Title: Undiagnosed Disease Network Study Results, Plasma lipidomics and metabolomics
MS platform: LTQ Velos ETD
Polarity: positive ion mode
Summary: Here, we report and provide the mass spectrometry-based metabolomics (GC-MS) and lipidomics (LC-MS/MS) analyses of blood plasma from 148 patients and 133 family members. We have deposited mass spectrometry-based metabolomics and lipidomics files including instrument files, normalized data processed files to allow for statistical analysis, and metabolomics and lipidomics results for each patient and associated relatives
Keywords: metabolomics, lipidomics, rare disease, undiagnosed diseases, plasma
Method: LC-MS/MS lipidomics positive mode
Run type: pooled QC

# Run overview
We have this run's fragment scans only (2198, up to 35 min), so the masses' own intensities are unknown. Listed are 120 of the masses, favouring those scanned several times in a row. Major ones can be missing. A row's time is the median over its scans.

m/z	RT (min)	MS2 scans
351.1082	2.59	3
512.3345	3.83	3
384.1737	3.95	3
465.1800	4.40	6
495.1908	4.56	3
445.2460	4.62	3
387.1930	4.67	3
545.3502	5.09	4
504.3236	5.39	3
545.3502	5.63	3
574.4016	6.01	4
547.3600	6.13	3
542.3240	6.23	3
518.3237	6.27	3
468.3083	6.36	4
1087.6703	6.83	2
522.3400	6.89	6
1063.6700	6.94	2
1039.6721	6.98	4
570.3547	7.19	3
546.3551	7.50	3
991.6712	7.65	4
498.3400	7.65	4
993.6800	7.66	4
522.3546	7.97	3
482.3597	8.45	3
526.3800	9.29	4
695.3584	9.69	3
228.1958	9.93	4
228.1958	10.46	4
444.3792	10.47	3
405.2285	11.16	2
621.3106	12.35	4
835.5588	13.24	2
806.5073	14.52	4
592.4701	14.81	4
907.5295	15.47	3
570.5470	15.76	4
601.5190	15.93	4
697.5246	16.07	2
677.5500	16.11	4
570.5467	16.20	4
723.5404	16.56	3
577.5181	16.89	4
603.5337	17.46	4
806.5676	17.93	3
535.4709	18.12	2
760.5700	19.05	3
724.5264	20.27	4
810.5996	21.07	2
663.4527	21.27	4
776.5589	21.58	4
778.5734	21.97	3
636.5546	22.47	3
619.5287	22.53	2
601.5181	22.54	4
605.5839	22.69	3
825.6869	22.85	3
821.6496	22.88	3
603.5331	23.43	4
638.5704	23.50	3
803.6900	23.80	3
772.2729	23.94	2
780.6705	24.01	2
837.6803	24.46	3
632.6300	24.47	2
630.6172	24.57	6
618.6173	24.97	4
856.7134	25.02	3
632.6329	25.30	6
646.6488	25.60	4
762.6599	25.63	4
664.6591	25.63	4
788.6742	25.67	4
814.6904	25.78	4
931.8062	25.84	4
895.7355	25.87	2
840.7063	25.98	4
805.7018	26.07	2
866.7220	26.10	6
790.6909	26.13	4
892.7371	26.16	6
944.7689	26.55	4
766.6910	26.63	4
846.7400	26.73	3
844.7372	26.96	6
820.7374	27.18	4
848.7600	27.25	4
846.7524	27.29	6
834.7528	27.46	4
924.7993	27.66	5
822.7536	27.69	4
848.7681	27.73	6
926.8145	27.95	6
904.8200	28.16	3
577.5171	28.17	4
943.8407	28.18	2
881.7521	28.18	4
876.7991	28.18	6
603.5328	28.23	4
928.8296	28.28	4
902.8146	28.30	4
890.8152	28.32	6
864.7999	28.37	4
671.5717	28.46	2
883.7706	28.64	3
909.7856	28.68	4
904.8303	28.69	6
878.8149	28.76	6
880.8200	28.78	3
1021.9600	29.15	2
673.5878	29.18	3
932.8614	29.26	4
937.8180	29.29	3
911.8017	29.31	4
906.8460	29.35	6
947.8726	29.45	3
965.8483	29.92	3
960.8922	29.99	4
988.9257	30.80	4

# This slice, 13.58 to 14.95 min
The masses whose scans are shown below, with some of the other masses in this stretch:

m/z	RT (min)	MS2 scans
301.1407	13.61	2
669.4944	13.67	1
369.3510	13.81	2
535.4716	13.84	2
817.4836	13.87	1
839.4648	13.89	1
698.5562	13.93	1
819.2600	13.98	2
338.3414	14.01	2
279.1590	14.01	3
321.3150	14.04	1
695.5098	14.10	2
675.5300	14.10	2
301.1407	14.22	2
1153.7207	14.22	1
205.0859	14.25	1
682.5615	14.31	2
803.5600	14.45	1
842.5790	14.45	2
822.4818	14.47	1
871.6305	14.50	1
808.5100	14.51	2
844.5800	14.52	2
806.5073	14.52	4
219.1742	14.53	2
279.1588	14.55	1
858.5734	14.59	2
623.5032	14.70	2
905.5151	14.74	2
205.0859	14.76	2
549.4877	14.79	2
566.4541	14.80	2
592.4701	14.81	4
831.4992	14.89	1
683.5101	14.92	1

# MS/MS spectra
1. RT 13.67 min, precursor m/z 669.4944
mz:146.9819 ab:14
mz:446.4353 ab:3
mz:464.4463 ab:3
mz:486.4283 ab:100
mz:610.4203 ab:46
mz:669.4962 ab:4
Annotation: Tentatively the lipid SM 30:1;O2 (C35H71N2O6P, [M+Na]+). Estimated probability 0.54.
Peak formulas, by exact mass: m/z 146.9819 C2H5NaO4P+; m/z 610.4203 C32H62NNaO6P+ loss of C3H9N; m/z 669.4962 C35H71N2NaO6P+ (precursor)

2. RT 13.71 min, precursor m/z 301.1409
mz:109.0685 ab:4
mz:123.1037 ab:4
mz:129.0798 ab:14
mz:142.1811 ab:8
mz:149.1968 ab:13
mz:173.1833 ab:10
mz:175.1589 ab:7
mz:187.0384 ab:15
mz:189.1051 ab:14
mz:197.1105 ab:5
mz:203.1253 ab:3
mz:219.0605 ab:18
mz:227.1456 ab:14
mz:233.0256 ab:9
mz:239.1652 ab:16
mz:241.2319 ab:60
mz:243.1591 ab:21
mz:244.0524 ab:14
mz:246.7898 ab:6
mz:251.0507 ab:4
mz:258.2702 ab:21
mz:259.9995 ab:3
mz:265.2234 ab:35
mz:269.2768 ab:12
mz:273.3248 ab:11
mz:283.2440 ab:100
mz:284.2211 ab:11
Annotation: Ion formula probably C16H22NaO4+. A better scan would help confirm this. Some main peaks are unassigned, so the spectrum may be mixed.

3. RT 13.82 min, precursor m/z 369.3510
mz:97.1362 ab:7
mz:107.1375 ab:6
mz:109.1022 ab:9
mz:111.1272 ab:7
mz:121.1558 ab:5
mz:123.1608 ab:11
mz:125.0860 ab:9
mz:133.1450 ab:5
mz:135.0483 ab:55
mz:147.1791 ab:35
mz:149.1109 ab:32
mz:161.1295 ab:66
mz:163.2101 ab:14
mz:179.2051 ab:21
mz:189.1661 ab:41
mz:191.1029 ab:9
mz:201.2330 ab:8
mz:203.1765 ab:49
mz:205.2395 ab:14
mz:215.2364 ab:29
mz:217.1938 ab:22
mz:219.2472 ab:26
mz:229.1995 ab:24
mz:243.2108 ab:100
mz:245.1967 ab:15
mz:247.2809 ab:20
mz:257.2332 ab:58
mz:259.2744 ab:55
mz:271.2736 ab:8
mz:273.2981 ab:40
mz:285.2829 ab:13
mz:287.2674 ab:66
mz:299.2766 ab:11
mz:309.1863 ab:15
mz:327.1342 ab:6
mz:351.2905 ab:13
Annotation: Ion formula probably C27H45+. Some main peaks are unassigned, so the spectrum may be mixed.

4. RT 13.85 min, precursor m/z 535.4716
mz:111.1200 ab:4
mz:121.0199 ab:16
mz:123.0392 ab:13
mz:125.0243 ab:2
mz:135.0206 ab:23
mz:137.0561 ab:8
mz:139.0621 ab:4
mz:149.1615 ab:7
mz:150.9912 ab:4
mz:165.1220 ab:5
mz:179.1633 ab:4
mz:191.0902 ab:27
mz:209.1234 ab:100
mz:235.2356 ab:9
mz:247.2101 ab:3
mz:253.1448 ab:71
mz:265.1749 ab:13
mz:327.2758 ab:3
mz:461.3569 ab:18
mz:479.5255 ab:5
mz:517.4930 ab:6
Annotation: Ion formula C34H63O4+; adduct and structure open. A better scan would help confirm this.

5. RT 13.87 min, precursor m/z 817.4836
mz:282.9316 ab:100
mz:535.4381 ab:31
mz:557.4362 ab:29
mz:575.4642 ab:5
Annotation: Ion formula probably C40H75NaO13P+. A better scan would help confirm this. Some main peaks are unassigned, so the spectrum may be mixed.

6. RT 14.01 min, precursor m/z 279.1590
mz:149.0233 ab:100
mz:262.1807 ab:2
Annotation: Ion C16H23O4+, likely [M+H]+ of C16H22O4; structure open. Estimated probability 0.98.
Peak formulas, by exact mass: m/z 149.0233 C8H5O3+ loss of C8H18O

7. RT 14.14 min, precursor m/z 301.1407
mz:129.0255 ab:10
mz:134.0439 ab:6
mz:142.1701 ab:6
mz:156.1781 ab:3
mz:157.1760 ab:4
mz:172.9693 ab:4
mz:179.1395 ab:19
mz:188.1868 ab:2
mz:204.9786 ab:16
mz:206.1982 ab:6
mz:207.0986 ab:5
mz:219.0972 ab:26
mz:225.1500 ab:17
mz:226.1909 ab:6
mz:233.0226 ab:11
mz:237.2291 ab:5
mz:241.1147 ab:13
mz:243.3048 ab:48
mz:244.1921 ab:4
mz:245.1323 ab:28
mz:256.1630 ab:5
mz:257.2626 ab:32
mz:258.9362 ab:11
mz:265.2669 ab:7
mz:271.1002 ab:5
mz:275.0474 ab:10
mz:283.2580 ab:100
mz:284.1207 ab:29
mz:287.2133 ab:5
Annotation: Ion formula C16H22NaO4+; adduct and structure open. This ion alone may not settle the call. Some main peaks are unassigned, so the spectrum may be mixed.

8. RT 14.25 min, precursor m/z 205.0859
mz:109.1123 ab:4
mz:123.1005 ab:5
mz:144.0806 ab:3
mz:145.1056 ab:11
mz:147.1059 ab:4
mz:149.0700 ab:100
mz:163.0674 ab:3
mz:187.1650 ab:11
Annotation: Ion formula probably C12H13O3+. A better scan would help confirm this. Some main peaks are unassigned, so the spectrum may be mixed.

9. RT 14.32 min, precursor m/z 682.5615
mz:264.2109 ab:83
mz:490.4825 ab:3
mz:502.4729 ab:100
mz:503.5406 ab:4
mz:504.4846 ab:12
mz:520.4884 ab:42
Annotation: Likely the lipid HexCer 34:1;O2 (C40H77NO8, [M+H-H2O]+). A better scan would help confirm this. Estimated probability 0.75.
Peak formulas, by exact mass: m/z 502.4729 C34H62O2+•; m/z 520.4884 C37H62N+

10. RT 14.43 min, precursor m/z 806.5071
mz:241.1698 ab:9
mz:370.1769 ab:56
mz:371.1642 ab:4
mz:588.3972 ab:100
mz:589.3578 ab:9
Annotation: Ion C48H69N3NaO6+, likely [M+Na]+ of C48H69N3O6; structure open. A better scan would help confirm this. Estimated probability 0.75.
Peak formulas, by exact mass: m/z 241.1698 C16H21N2+

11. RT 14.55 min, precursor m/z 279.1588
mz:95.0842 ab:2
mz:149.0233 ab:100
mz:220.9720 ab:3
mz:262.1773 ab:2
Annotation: Ion C16H23O4+, likely [M+H]+ of C16H22O4; structure open. Estimated probability 0.97.
Peak formulas, by exact mass: m/z 149.0233 C8H5O3+ loss of C8H18O

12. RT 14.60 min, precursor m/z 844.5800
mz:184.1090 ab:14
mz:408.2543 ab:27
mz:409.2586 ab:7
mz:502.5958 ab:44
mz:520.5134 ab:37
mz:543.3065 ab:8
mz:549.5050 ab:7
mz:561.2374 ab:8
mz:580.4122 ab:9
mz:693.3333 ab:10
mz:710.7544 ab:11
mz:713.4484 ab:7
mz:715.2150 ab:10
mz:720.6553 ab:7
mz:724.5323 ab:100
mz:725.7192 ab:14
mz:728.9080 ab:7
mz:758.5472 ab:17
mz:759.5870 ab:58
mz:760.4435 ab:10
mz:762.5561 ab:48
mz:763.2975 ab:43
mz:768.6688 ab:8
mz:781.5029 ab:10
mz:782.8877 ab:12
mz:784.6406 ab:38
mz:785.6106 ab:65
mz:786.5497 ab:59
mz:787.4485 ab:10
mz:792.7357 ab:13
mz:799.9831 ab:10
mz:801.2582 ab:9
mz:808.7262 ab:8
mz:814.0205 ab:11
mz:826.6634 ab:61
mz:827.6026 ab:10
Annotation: Ion formula probably C49H83NO8P+. A better scan would help confirm this.

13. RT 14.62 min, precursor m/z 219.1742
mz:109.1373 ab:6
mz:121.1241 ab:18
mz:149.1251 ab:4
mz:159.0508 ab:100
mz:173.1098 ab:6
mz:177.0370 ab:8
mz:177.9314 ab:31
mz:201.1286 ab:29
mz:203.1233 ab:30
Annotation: Ion formula probably C15H23O+. A better scan would help confirm this. Some main peaks are unassigned, so the spectrum may be mixed.

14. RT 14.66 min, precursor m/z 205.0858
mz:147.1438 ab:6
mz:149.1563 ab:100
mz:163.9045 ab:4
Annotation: Ion formula probably C12H13O3+. A better scan would help confirm this. Some main peaks are unassigned, so the spectrum may be mixed.

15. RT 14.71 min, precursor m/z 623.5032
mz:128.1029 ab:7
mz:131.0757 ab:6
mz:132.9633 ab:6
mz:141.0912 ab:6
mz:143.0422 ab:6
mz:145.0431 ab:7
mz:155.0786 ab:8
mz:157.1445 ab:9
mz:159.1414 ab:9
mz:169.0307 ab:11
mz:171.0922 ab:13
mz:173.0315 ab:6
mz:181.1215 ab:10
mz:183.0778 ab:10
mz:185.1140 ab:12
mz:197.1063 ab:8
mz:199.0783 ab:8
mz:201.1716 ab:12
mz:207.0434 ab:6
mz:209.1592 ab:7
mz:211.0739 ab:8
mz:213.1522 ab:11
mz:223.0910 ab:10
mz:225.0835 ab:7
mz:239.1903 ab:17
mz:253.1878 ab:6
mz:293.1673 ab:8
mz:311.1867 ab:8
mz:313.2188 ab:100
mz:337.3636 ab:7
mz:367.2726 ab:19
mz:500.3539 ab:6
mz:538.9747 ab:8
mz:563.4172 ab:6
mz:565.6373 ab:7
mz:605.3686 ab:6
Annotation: Ion formula C41H67O4+; adduct and structure open. A better scan would help confirm this.

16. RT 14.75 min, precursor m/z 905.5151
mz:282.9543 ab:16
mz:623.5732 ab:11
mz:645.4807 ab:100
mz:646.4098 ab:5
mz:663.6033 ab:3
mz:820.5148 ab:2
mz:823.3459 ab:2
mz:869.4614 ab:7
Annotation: Likely the lipid PI 40:9 (C49H77O13P, [M+H]+). Estimated probability 0.77.
Peak formulas, by exact mass: m/z 623.5732 C43H75O2+

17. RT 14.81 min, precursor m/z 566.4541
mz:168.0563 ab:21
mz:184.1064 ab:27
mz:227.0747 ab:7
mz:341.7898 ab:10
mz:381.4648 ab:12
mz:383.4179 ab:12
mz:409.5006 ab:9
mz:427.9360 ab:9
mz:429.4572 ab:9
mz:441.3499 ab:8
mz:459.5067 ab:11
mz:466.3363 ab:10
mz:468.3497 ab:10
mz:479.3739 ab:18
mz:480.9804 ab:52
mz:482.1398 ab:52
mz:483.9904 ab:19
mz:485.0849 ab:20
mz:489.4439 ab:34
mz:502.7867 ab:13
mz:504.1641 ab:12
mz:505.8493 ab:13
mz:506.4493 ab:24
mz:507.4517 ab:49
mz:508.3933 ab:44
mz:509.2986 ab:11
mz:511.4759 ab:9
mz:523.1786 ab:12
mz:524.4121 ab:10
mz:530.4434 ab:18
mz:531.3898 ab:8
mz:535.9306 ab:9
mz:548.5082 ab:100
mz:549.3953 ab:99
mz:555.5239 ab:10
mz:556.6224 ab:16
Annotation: Ion formula C30H65NO6P+; adduct and structure open. A better scan would help confirm this.

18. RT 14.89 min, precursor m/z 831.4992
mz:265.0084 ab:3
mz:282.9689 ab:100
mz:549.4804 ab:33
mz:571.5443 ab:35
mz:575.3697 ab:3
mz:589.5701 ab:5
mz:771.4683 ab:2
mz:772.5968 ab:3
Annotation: Tentatively the lipid PI 32:1 (C41H77O13P, [M+Na]+). Estimated probability 0.52.

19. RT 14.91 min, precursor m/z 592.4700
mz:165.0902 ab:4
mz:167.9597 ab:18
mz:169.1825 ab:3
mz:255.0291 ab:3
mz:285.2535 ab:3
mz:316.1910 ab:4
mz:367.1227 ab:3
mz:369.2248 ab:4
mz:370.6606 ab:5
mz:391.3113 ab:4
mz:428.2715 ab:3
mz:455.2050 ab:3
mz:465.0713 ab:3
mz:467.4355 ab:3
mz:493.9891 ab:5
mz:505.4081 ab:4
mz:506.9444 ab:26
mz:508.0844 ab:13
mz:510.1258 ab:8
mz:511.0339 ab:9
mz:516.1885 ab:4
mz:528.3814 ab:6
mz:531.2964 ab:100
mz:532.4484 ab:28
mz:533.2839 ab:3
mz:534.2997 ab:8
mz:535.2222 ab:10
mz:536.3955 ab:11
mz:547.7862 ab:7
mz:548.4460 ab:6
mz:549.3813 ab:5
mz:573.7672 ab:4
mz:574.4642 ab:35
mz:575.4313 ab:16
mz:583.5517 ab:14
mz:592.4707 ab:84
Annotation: Ion formula C32H67NO6P+; adduct and structure open. A better scan would help confirm this.

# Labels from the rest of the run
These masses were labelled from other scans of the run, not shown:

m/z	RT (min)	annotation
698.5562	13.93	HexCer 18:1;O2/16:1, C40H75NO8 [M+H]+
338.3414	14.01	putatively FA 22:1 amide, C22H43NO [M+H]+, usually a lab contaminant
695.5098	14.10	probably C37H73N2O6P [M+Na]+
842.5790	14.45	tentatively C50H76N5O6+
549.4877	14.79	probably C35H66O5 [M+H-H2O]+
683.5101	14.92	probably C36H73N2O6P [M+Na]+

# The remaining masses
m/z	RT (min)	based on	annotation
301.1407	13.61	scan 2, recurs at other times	tentatively C16H22NaO4+ (the spectrum may be mixed) (perhaps background, or a peak's tail)
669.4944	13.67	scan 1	tentatively SM 30:1;O2, C35H71N2O6P [M+Na]+
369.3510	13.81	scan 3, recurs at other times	tentatively C27H45+ (the spectrum may be mixed) (perhaps background, or a peak's tail)
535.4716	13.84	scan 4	probably C34H63O4+
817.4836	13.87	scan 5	tentatively C40H75NaO13P+ (the spectrum may be mixed)
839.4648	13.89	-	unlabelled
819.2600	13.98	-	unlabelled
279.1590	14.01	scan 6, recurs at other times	probably C16H22O4 [M+H]+ (perhaps background, or a peak's tail)
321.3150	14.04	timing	probably [M+H-NH3]+ of the molecule that gives 338.3414 (putatively FA 22:1 amide), usually a lab contaminant
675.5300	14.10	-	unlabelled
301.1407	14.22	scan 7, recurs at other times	probably C16H22NaO4+ (the spectrum may be mixed) (perhaps background, or a peak's tail)
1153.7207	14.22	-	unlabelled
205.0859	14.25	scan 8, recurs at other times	tentatively C12H13O3+ (the spectrum may be mixed) (perhaps background, or a peak's tail)
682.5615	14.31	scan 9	likely HexCer 34:1;O2, C40H77NO8 [M+H-H2O]+
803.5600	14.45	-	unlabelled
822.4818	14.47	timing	probably [M+K]+ of the molecule that gives 806.5073 (C48H69N3O6)
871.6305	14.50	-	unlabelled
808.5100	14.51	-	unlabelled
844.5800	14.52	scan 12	tentatively C49H83NO8P+
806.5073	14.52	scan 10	probably C48H69N3O6 [M+Na]+
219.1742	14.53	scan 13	tentatively C15H23O+ (the spectrum may be mixed)
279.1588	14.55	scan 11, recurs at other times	probably C16H22O4 [M+H]+ (perhaps background, or a peak's tail)
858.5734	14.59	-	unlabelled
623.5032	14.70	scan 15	probably C41H67O4+
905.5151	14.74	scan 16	likely PI 40:9, C49H77O13P [M+H]+
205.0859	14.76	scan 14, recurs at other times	tentatively C12H13O3+ (the spectrum may be mixed) (perhaps background, or a peak's tail)
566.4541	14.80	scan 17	probably C30H65NO6P+
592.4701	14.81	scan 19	probably C32H67NO6P+
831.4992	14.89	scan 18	tentatively PI 32:1, C41H77O13P [M+Na]+

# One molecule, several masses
- At 14.01 min, 2 masses probably come from one molecule, putatively FA 22:1 amide (C22H43NO), usually a lab contaminant: 338.3414 [M+H]+ and 321.3150 [M+H-NH3]+.
- At 14.52 min, 2 masses probably come from one molecule, C48H69N3O6: 806.5073 [M+Na]+ and 822.4818 [M+K]+.